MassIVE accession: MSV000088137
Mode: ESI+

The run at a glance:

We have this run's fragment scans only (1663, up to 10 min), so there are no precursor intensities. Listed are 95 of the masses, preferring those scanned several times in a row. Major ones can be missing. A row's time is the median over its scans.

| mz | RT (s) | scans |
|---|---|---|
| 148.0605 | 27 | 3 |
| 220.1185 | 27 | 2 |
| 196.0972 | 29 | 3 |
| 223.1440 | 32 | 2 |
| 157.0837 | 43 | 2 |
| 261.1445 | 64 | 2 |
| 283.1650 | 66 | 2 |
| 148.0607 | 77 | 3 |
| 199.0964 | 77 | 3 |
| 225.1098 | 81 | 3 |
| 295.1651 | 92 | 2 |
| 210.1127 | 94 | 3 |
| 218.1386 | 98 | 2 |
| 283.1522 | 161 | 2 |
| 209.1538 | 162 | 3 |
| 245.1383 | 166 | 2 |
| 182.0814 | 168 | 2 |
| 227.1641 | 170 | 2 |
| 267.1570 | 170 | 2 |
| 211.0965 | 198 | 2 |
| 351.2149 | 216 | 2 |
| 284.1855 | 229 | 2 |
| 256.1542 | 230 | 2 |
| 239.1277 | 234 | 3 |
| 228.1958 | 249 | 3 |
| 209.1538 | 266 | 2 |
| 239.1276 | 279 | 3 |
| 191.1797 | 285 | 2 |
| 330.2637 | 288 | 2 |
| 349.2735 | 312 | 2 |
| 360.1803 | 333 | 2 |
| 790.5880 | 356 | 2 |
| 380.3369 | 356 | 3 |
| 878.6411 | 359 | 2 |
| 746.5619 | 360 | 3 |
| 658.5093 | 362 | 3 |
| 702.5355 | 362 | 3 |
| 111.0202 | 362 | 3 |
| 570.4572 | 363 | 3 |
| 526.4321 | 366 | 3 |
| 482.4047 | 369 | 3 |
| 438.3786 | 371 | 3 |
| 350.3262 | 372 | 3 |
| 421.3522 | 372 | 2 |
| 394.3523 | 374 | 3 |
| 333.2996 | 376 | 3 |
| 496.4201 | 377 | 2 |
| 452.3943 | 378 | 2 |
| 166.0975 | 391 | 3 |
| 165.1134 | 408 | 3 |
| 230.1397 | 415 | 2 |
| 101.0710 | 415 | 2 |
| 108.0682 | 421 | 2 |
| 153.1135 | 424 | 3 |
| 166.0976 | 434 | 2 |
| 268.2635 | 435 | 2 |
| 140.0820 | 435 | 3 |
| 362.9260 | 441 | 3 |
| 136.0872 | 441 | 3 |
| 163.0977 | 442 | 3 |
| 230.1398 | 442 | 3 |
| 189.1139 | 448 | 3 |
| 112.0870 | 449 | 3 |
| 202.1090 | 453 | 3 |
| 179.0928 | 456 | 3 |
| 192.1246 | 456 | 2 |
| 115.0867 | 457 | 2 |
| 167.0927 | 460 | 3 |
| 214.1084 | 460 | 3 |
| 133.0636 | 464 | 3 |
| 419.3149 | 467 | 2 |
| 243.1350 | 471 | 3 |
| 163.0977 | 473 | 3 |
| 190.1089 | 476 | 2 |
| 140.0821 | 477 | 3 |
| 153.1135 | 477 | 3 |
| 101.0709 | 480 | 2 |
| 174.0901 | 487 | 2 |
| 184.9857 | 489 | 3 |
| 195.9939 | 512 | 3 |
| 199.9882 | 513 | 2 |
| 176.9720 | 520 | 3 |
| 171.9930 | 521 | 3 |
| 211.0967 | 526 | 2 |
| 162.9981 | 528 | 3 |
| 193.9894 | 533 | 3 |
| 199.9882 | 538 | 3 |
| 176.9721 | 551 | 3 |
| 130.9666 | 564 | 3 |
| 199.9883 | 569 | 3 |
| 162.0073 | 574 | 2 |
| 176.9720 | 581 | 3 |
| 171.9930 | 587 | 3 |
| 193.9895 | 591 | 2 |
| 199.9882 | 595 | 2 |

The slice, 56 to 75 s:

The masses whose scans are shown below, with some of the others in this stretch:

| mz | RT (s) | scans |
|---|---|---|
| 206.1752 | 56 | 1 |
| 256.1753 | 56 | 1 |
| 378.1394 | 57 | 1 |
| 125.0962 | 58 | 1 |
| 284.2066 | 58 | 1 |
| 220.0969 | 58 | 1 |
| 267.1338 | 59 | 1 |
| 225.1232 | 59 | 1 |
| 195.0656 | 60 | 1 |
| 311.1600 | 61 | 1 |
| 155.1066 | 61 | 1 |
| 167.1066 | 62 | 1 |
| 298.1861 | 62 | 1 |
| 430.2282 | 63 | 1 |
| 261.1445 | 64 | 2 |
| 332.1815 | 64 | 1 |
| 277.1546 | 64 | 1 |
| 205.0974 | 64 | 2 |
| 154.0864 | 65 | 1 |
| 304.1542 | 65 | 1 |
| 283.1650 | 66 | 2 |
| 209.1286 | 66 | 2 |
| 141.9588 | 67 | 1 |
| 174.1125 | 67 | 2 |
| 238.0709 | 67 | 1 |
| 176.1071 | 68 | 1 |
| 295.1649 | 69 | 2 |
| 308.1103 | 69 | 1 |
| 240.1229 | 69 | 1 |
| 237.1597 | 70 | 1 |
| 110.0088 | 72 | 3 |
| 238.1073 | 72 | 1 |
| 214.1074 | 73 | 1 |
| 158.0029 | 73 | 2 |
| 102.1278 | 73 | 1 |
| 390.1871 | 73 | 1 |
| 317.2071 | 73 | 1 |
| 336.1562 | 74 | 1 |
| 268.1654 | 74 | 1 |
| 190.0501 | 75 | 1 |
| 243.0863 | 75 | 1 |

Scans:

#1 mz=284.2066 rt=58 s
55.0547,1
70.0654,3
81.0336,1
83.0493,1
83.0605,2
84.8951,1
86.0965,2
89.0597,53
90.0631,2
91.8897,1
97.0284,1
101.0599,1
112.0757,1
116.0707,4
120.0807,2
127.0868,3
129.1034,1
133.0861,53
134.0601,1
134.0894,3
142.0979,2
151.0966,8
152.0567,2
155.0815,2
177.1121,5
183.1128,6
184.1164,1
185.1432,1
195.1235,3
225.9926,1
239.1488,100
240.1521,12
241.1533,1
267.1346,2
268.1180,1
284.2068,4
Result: Tentatively 3,6,9,12,15-Pentaoxaheptadecan-1-ol, CCOCCOCCOCCOCCOCCO (C12H26O6, [M+NH4]+). Estimated probability 0.53. Class: Organooxygen compounds.
Peak assignments: 89.0597 = C4H9O2+; 133.0861 = C6H13O3+; 151.0966 = C6H15O4+; 239.1488 = C10H23O6+ loss of C2H7N; 284.2068 = C12H30NO6+ (precursor)
Candidates for C12H26O6 [M+NH4]+, with the chance of each: 3,6,9,12,15-Pentaoxaheptadecan-1-ol, CCOCCOCCOCCOCCOCCO 0.53; not listed 0.47

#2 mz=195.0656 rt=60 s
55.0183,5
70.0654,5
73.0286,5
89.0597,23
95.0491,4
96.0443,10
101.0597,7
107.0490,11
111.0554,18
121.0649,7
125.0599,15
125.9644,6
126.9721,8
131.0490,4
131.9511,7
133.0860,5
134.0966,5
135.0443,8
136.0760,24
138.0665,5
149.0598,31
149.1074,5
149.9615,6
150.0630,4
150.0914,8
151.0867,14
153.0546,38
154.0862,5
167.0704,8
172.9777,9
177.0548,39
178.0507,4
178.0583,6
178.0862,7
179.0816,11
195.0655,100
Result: Mass differences fit H2O to 177.0548, C2H2O to 153.0546, CH2O2 to 149.0598, C2H4O2 to 135.0443. Fragments with one fitting formula: 153.0546 C8H9O3+, 138.0665 C6H8N3O+, 133.0860 C6H13O3+, 125.0599 C7H9O2+, 121.0649 C8H9O+, 107.0490 C7H7O+, 101.0597 C5H9O2+, 95.0491 C6H7O+, 89.0597 C4H9O2+, 73.0286 C3H5O2+, 55.0183 C3H3O+. Possible markers: 89.0597 (polyethylene glycol unit).

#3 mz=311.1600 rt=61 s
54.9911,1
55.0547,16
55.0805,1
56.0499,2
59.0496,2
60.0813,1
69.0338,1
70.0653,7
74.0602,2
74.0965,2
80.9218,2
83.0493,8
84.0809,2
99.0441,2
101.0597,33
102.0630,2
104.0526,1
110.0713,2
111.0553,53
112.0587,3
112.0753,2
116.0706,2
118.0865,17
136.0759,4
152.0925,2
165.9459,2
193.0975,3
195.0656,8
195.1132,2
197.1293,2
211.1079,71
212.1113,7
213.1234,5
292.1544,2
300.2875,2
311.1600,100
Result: Ion formula probably C15H23N2O5+. A better scan would help confirm this. Estimated probability 0.72.
Peak assignments: 55.0547 = C4H7+; 70.0653 = C4H8N+; 83.0493 = C5H7O+; 101.0597 = C5H9O2+; 111.0553 = C5H7N2O+; 118.0865 = C5H12NO2+; 136.0759 = C8H10NO+; 193.0975 = C10H13N2O2+; 195.0656 = C10H11O4+; 211.1079 = C10H15N2O3+; 213.1234 = C10H17N2O3+ loss of C5H6O2; 311.1600 = C15H23N2O5+ (precursor)

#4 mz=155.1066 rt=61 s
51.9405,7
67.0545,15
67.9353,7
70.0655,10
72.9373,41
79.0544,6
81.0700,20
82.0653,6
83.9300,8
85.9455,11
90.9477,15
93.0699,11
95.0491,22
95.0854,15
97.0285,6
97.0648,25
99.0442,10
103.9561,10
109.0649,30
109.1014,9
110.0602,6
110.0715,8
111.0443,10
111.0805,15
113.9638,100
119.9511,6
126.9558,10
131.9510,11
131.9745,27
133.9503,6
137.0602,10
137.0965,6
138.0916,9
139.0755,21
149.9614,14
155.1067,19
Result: Ion C9H15O2+, likely [M+H]+ of C9H14O2; structure open.

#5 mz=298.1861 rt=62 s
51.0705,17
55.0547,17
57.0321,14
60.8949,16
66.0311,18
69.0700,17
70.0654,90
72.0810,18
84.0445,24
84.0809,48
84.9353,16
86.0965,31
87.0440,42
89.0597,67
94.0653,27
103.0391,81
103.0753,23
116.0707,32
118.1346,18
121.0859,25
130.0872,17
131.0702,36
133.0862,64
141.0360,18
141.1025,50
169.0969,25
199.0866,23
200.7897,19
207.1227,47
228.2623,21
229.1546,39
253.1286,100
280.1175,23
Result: The ion is C12H28NO7+. A better scan would help confirm this. Estimated probability 0.93.
Peak assignments: 55.0547 = C4H7+; 69.0700 = C5H9+; 87.0440 = C4H7O2+; 89.0597 = C4H9O2+; 103.0391 = C4H7O3+; 103.0753 = C5H11O2+; 121.0859 = C5H13O3+; 131.0702 = C6H11O3+; 133.0862 = C6H13O3+; 207.1227 = C9H19O5+ loss of C3H9NO2; 253.1286 = C10H21O7+ loss of C2H7N

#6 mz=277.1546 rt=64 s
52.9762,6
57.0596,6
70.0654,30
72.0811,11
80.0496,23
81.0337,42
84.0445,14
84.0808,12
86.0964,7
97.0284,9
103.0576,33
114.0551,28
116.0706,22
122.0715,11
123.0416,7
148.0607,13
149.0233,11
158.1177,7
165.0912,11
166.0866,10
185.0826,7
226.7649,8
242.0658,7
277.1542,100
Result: Ion formula probably C15H21N2O3+. Estimated probability 0.60.
Peak assignments: 70.0654 = C4H8N+; 72.0811 = C4H10N+; 80.0496 = C5H6N+; 81.0337 = C5H5O+; 84.0445 = C4H6NO+; 84.0808 = C5H10N+; 86.0964 = C5H12N+; 97.0284 = C5H5O2+; 114.0551 = C5H8NO2+; 116.0706 = C5H10NO2+; 149.0233 = C8H5O3+; 158.1177 = C8H16NO2+; 165.0912 = C10H13O2+; 166.0866 = C9H12NO2+; 277.1542 = C15H21N2O3+ (precursor)

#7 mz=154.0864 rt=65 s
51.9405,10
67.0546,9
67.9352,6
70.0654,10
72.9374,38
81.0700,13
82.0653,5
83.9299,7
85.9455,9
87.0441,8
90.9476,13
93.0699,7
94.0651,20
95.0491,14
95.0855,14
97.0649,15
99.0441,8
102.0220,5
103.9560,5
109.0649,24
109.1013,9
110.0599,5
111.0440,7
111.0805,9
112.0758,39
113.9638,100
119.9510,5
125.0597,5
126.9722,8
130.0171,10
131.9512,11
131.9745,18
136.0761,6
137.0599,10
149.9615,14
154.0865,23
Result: Ion formula probably C8H12NO2+.

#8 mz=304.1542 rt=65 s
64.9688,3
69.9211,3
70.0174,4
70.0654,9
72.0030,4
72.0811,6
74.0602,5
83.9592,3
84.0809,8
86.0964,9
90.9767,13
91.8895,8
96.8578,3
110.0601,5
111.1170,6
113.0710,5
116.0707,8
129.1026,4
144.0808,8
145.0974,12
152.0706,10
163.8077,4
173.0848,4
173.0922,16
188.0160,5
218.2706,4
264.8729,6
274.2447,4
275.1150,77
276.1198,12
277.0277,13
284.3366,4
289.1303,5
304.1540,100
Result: Ion formula probably C17H22NO4+. Estimated probability 0.59.
Peak assignments: 70.0654 = C4H8N+; 72.0811 = C4H10N+; 74.0602 = C3H8NO+; 84.0809 = C5H10N+; 86.0964 = C5H12N+; 110.0601 = C6H8NO+; 111.1170 = C8H15+; 116.0707 = C5H10NO2+; 144.0808 = C10H10N+; 152.0706 = C8H10NO2+; 275.1150 = C15H17NO4+•; 304.1540 = C17H22NO4+ (precursor)

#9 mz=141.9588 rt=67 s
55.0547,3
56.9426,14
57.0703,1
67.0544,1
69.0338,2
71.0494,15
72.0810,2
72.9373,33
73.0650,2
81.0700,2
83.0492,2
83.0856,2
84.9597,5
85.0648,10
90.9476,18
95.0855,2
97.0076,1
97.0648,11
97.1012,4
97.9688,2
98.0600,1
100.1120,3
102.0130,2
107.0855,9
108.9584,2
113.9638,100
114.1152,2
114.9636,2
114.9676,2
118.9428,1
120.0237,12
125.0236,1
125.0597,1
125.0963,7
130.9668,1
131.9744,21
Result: Reads as inorganic or metal-containing ion. Estimated probability 0.80.

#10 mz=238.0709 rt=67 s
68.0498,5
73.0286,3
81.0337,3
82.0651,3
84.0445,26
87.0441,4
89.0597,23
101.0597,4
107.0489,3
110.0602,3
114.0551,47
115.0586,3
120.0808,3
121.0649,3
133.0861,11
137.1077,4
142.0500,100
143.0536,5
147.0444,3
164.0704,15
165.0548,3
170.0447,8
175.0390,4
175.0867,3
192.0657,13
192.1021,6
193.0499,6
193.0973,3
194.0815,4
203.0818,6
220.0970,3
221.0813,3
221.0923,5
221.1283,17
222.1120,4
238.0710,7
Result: Tentatively O=C(CN1C(=O)CCC1C(=O)O)c1ccco1 (C11H11NO5, [M+H]+). Estimated probability 0.66. Class: Carboxylic acids and derivatives.
Peak assignments: 68.0498 = C4H6N+; 84.0445 = C4H6NO+; 101.0597 = C5H9O2+; 114.0551 = C5H8NO2+; 142.0500 = C6H8NO3+ loss of C5H4O2; 164.0704 = C9H10NO2+ loss of C2H2O3; 170.0447 = C7H8NO4+ loss of C4H4O; 192.0657 = C10H10NO3+ loss of CH2O2; 193.0499 = C10H9O4+ loss of CH3NO; 194.0815 = C10H12NO3+ loss of CO2; 238.0710 = C11H12NO5+ (precursor)
Candidates for C11H11NO5 [M+H]+, with the chance of each: O=C(CN1C(=O)CCC1C(=O)O)c1ccco1 0.66; not listed 0.34

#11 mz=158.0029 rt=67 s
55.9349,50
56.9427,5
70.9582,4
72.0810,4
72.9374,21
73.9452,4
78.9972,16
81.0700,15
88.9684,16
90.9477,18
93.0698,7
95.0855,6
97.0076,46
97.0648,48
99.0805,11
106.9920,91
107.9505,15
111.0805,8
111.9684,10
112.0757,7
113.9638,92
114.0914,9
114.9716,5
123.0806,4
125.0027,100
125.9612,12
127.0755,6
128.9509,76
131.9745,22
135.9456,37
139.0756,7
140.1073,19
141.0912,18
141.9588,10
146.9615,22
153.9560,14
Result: Likely iron adduct ion: FeC5H10O2+. Estimated probability 0.97.

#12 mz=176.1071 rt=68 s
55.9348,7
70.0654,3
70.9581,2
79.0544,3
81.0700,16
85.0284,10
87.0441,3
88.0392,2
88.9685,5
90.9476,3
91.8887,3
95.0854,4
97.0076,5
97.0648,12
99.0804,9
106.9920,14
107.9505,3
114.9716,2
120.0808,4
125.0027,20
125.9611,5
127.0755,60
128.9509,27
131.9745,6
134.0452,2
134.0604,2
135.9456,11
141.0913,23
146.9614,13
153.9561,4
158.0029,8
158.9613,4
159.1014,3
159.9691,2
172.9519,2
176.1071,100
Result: Fragments with one fitting formula: 120.0808 C8H10N+, 97.0648 C6H9O+, 95.0854 C7H11+, 81.0700 C6H9+, 70.0654 C4H8N+.

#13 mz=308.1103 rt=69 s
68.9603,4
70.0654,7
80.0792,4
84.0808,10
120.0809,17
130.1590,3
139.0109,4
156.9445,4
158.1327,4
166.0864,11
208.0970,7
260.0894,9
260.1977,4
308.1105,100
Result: Ion formula probably C13H19NNaO6+. Another ion of the same compound would help confirm this. Estimated probability 0.82.
Peak assignments: 70.0654 = C4H8N+; 84.0808 = C5H10N+; 120.0809 = C8H10N+; 166.0864 = C9H12NO2+; 208.0970 = C11H14NO3+; 260.0894 = C12H15NNaO4+ loss of CH4O2; 308.1105 = C13H19NNaO6+ (precursor)

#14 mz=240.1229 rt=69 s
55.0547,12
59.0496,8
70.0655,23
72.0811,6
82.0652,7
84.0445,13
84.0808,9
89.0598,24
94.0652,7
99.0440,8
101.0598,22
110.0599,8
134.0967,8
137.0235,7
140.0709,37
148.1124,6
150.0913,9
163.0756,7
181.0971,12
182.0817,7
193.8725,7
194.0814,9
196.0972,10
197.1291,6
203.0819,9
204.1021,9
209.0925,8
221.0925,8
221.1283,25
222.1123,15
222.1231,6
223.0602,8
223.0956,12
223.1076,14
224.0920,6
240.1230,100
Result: Ion C12H18NO4+, likely [M+H]+ of C12H17NO4; structure open. Estimated probability 0.72.
Peak assignments: 55.0547 = C4H7+; 59.0496 = C3H7O+; 70.0655 = C4H8N+; 72.0811 = C4H10N+; 82.0652 = C5H8N+; 84.0445 = C4H6NO+; 84.0808 = C5H10N+; 89.0598 = C4H9O2+; 94.0652 = C6H8N+; 99.0440 = C5H7O2+; 101.0598 = C5H9O2+; 110.0599 = C6H8NO+; 134.0967 = C9H12N+; 137.0235 = C7H5O3+; 140.0709 = C7H10NO2+; 148.1124 = C10H14N+ loss of C2H4O4; 150.0913 = C9H12NO+ loss of C3H6O3; 163.0756 = C10H11O2+ loss of C2H7NO2; 182.0817 = C9H12NO3+ loss of C3H6O; 194.0814 = C10H12NO3+ loss of C2H6O; 196.0972 = C10H14NO3+ loss of C2H4O; 204.1021 = C12H14NO2+ loss of 2 H2O; 222.1123 = C12H16NO3+ loss of H2O; 223.0956 = C12H15O4+ loss of NH3; 224.0920 = C11H14NO4+ loss of CH4; 240.1230 = C12H18NO4+ (precursor)

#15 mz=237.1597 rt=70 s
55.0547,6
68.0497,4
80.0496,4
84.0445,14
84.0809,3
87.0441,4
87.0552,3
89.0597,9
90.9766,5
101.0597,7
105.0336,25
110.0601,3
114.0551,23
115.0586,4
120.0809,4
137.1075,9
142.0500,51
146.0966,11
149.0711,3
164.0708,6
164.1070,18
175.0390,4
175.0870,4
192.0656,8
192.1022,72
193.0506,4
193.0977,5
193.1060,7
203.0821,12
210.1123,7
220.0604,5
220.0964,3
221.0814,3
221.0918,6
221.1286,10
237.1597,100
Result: Ion formula probably C13H21N2O2+. A better scan would help confirm this. Estimated probability 0.81.
Peak assignments: 55.0547 = C4H7+; 68.0497 = C4H6N+; 80.0496 = C5H6N+; 84.0445 = C4H6NO+; 84.0809 = C5H10N+; 87.0441 = C4H7O2+; 87.0552 = C3H7N2O+; 101.0597 = C5H9O2+; 105.0336 = C7H5O+; 114.0551 = C5H8NO2+; 120.0809 = C8H10N+; 137.1075 = C8H13N2+; 146.0966 = C10H12N+ loss of C3H9NO2; 149.0711 = C8H9N2O+ loss of C5H12O; 164.0708 = C9H10NO2+ loss of C4H11N; 164.1070 = C10H14NO+ loss of C3H7NO; 175.0870 = C10H11N2O+; 192.1022 = C11H14NO2+ loss of C2H7N; 193.0977 = C10H13N2O2+ loss of C3H8; 221.1286 = C12H17N2O2+ loss of CH4; 237.1597 = C13H21N2O2+ (precursor)

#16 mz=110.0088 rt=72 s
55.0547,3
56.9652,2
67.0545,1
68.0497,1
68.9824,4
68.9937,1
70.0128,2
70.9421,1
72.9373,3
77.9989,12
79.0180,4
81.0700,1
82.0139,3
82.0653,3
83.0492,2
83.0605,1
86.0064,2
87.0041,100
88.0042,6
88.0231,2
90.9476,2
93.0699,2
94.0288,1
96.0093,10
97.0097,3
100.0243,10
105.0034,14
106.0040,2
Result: Likely magnesium adduct ion: MgC3H4NO2+. Estimated probability 0.94.

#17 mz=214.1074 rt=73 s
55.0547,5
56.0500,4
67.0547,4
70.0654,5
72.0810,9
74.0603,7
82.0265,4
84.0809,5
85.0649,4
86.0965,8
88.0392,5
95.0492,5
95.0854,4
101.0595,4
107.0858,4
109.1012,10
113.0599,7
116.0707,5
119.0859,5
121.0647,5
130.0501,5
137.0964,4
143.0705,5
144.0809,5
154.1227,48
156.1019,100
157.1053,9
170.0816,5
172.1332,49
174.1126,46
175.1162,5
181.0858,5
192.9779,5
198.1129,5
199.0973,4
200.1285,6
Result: Ion C10H16NO4+, likely [M+H]+ of C10H15NO4; structure open. Estimated probability 0.74.
Peak assignments: 55.0547 = C4H7+; 56.0500 = C3H6N+; 70.0654 = C4H8N+; 72.0810 = C4H10N+; 74.0603 = C3H8NO+; 84.0809 = C5H10N+; 86.0965 = C5H12N+; 88.0392 = C3H6NO2+; 95.0492 = C6H7O+; 95.0854 = C7H11+; 101.0595 = C5H9O2+; 109.1012 = C8H13+; 113.0599 = C6H9O2+; 116.0707 = C5H10NO2+ loss of C5H6O2; 119.0859 = C9H11+ loss of CH5NO4; 121.0647 = C8H9O+ loss of C2H7NO3; 130.0501 = C5H8NO3+ loss of C5H8O; 143.0705 = C7H11O3+ loss of C3H5NO; 156.1019 = C8H14NO2+ loss of C2H2O2; 170.0816 = C8H12NO3+ loss of C2H4O

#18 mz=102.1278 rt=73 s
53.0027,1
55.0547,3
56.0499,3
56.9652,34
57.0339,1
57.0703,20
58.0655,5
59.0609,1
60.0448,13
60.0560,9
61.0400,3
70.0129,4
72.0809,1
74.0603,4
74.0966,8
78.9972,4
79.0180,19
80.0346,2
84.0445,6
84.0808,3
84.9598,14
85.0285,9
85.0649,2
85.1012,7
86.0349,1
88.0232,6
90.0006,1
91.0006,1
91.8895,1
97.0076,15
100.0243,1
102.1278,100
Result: Ion C6H16N+, likely [M+H]+ of C6H15N; structure open.

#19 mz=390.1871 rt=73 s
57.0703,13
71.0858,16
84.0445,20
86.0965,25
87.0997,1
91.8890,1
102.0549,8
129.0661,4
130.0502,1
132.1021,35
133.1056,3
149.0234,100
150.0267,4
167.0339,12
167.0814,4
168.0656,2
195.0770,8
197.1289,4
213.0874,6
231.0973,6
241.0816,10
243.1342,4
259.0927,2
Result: Tentatively Glu-Glu-Ile, CCC(C)C(NC(=O)C(CCC(=O)O)NC(=O)C(N)CCC(=O)O)C(=O)O or a related isomer (C16H27N3O8, [M+H]+). Estimated probability 0.51. Class: Polypeptides.
Peak assignments: 57.0703 = C4H9+; 71.0858 = C5H11+; 84.0445 = C4H6NO+; 86.0965 = C5H12N+; 102.0549 = C4H8NO2+; 132.1021 = C6H14NO2+; 149.0234 = C8H5O3+; 167.0339 = C8H7O4+; 167.0814 = C8H11N2O2+; 195.0770 = C9H11N2O3+; 213.0874 = C9H13N2O4+; 231.0973 = C9H15N2O5+; 241.0816 = C10H13N2O5+

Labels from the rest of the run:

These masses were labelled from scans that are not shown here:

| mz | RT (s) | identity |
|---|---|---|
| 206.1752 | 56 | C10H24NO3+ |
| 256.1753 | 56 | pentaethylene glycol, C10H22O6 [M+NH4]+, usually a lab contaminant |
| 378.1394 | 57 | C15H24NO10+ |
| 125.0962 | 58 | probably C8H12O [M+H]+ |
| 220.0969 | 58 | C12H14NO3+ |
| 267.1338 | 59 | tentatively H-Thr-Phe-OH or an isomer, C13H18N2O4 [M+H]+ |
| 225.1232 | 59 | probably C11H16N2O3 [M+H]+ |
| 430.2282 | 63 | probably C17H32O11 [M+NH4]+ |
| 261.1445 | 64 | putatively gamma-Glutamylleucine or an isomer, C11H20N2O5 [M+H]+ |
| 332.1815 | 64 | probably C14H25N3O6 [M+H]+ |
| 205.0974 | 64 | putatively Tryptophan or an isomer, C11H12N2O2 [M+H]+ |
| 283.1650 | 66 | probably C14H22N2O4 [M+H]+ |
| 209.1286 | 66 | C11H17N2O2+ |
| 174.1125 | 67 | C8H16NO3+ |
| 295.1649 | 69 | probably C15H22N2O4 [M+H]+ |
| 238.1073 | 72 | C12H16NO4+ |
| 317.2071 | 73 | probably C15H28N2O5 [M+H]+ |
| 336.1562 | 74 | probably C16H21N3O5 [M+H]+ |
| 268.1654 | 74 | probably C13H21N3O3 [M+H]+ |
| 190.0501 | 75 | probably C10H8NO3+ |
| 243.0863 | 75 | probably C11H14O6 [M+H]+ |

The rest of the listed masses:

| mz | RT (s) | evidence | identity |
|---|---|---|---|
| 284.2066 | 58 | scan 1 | tentatively 3,6,9,12,15-Pentaoxaheptadecan-1-ol, C12H26O6 [M+NH4]+, usually a lab contaminant |
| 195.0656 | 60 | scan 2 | unknown |
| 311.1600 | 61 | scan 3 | tentatively C15H23N2O5+ |
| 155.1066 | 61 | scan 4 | probably C9H14O2 [M+H]+ |
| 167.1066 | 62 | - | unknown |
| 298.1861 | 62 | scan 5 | probably C12H28NO7+ |
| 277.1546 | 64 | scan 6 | tentatively C15H21N2O3+ |
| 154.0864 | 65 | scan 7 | tentatively C8H12NO2+ |
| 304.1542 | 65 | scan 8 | tentatively C17H22NO4+ |
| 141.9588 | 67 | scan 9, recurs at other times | probably an inorganic or metal-containing ion (perhaps background, or a peak's tail) |
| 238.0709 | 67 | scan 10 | tentatively O=C(CN1C(=O)CCC1C(=O)O)c1ccco1, C11H11NO5 [M+H]+ |
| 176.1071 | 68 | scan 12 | unknown |
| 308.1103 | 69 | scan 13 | tentatively C13H19NNaO6+ |
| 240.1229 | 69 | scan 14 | probably C12H17NO4 [M+H]+ |
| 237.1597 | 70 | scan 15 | tentatively C13H21N2O2+ |
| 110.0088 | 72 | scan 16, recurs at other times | probably a magnesium adduct ion (perhaps background, or a peak's tail) |
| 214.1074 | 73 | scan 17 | probably C10H15NO4 [M+H]+ |
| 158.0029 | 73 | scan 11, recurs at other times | probably an iron adduct ion (perhaps background, or a peak's tail) |
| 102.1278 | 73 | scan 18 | probably C6H15N [M+H]+ |
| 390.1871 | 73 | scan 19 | tentatively Glu-Glu-Ile or an isomer, C16H27N3O8 [M+H]+ |